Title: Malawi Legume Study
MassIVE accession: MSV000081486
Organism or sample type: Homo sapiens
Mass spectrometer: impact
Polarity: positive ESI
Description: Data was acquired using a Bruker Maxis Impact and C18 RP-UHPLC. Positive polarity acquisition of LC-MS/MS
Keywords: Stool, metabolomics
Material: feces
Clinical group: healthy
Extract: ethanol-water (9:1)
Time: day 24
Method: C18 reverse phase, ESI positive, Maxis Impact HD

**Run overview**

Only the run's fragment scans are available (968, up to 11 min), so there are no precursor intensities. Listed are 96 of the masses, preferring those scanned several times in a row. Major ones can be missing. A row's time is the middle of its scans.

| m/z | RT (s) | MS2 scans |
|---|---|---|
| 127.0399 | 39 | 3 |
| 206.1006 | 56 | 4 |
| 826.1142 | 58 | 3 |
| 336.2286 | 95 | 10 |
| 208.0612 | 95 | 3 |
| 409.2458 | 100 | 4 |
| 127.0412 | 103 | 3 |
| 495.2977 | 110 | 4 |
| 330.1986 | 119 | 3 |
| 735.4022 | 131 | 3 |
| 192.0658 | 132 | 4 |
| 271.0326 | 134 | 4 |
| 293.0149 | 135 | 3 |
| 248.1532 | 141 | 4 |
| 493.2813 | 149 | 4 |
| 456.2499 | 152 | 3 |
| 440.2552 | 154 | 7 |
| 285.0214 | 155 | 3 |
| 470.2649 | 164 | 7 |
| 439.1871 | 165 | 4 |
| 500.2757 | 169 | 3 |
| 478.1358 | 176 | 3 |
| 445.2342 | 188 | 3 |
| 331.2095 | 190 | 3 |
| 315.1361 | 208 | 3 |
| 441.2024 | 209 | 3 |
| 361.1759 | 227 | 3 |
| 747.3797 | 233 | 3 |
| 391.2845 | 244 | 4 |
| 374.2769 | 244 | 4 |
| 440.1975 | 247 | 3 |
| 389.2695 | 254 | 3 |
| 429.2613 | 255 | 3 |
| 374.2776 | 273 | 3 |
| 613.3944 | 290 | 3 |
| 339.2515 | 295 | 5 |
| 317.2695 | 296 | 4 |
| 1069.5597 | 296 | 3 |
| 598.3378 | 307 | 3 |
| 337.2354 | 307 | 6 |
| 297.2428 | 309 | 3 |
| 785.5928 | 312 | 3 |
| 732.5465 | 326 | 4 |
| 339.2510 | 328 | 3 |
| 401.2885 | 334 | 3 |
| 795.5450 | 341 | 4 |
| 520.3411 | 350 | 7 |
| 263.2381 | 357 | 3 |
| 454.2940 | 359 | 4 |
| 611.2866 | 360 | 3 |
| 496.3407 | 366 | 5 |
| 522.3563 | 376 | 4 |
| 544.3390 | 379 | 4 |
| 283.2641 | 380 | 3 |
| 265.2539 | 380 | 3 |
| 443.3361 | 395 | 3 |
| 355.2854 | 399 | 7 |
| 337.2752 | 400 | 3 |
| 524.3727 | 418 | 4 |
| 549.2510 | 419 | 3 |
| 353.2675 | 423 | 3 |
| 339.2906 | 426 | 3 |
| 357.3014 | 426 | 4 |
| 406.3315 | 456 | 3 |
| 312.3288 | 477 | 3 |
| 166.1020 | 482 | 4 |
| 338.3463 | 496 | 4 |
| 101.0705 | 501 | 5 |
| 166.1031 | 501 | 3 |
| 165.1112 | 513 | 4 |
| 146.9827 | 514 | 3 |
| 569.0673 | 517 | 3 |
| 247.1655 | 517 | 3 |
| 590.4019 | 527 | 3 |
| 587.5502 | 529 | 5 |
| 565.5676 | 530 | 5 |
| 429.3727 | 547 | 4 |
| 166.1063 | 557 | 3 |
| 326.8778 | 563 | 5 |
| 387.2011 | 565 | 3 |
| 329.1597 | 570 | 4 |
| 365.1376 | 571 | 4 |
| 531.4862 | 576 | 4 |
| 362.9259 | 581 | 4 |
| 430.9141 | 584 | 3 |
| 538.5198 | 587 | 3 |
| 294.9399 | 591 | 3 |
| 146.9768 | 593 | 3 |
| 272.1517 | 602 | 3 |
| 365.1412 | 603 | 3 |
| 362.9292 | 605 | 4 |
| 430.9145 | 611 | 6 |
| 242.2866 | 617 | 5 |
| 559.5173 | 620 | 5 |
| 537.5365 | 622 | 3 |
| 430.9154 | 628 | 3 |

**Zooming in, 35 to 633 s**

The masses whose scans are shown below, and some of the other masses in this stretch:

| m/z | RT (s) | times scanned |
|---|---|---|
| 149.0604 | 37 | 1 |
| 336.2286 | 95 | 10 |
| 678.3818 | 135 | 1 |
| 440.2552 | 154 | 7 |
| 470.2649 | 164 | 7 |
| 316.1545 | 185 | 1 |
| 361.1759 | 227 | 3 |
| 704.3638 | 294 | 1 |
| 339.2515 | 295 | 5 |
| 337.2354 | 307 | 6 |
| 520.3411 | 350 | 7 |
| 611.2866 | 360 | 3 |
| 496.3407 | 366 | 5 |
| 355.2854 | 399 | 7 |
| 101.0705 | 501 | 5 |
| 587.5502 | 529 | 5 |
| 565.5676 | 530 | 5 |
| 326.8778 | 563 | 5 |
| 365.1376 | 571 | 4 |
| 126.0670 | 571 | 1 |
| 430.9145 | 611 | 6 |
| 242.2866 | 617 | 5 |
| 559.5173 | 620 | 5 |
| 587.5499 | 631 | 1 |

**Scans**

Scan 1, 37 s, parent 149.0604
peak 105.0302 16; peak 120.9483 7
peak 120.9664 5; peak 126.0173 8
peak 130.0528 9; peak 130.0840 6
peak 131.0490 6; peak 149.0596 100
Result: Ion formula probably C9H9O2+.

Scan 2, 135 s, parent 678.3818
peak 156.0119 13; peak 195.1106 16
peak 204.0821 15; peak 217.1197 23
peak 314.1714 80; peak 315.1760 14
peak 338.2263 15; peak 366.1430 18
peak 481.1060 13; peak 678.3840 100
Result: Likely formula C32H51N7O9 ([M+H]+, ion C32H52N7O9+). This scan alone may not settle the call.
Peaks:
678.3840 C32H52N7O9+ precursor
338.2263 C14H32N3O6+
204.0821 C15H10N+
Structure candidates for C32H51N7O9 [M+H]+, most likely first:
CC(N)C(=O)N1CCCC1C(=O)N1CCCC1C(=O)NC(C(=O)N1CCCC1C(=O)N1CCCC1C(=O)NC(C(=O)O)C(C)O)C(C)C (in silico) 16%
other 84%

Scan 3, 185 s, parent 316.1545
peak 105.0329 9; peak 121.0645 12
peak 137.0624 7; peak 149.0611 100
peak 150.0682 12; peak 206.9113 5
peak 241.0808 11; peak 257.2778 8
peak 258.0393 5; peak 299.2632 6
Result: Composition C18H22NO4+; not identified further.

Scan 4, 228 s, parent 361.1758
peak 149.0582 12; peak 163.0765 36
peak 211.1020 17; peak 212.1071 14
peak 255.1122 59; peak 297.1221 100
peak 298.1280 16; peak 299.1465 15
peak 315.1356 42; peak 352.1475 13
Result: Likely formula C19H24N2O5 ([M+H]+, ion C19H25N2O5+).
Peaks:
315.1356 C17H19N2O4+ (loss of C2H6O)
297.1221 C17H17N2O3+
255.1122 C15H15N2O2+ (loss of C4H10O3)
212.1071 C14H14NO+ (loss of C5H11NO4)
163.0765 C10H11O2+ (loss of C9H14N2O3)
Structure candidates for C19H24N2O5 [M+H]+, most likely first:
CCOC(=O)C(=NO)C1=NC2(CCCC2)Cc2cc(OC)c(OC)cc21 22%
CCOC(=O)c1cnc2c(OC)cccc2c1NCCCCCC(=O)O 11%
other 67%

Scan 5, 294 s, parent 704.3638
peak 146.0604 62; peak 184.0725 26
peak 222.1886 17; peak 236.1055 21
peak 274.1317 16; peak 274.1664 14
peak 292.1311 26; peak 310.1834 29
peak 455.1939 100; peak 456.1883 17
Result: [M+NH4]+ of C33H46N6O10; probably DSLET, CC(C)CC(NC(=O)C(Cc1ccccc1)NC(=O)CNC(=O)C(CO)NC(=O)C(N)Cc1ccc(O)cc1)C(=O)NC(C(=O)O)C(C)O or a near isomer.
Peaks:
310.1834 C9H24N7O5+
146.0604 C9H8NO+

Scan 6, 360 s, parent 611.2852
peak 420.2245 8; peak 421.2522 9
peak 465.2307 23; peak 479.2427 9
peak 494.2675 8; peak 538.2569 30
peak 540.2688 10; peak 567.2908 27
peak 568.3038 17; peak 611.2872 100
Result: Ion formula probably C35H39N4O6+. This scan alone may not settle the call.
Peaks:
611.2872 C35H39N4O6+ precursor
538.2569 C34H36NO5+ (loss of CH3N3O)
465.2307 C29H29N4O2+ (loss of C6H10O4)

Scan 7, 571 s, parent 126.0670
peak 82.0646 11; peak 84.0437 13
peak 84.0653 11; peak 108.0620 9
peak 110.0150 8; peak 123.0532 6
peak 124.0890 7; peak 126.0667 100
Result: Ion formula probably C5H8N3O+. This scan alone may not settle the call.

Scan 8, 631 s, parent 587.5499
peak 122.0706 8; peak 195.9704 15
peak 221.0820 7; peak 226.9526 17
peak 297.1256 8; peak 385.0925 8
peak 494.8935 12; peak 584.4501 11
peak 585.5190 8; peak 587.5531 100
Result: Ion formula probably C36H72N2NaO2+. Another ion of the same compound would help confirm this.

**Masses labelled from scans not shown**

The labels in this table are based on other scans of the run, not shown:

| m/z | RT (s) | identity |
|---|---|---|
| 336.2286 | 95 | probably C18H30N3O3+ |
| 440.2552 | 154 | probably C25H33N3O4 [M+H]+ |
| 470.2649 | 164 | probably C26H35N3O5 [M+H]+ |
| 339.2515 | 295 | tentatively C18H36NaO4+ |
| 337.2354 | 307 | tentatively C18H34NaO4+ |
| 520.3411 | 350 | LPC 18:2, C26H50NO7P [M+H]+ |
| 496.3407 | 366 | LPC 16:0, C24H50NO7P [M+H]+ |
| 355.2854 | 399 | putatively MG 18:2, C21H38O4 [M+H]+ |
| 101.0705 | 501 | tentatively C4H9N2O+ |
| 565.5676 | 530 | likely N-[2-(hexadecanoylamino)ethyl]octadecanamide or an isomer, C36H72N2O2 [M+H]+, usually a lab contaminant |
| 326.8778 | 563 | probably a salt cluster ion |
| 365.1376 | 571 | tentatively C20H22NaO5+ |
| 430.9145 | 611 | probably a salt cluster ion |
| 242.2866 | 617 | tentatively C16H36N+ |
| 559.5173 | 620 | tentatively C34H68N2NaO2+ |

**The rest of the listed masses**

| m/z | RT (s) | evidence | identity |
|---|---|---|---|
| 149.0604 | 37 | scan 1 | tentatively C9H9O2+ |
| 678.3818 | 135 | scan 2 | probably C32H51N7O9 [M+H]+ |
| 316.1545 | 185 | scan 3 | probably C18H22NO4+ |
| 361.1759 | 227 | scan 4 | probably C19H24N2O5 [M+H]+ |
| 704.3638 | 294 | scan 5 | likely DSLET or an isomer, C33H46N6O10 [M+NH4]+ |
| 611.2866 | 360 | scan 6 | tentatively C35H39N4O6+ |
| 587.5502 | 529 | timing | probably [M+Na]+ of the molecule that gives 565.5676 (likely N-[2-(hexadecanoylamino)ethyl]octadecanamide or an isomer), usually a lab contaminant |
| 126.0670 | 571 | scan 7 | tentatively C5H8N3O+ |
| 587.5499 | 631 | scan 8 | tentatively C36H72N2NaO2+ |

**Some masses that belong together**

- At 530 s, 2 masses probably come from one molecule, likely N-[2-(hexadecanoylamino)ethyl]octadecanamide or an isomer (C36H72N2O2), usually a lab contaminant: 565.5676 [M+H]+ and 587.5502 [M+Na]+.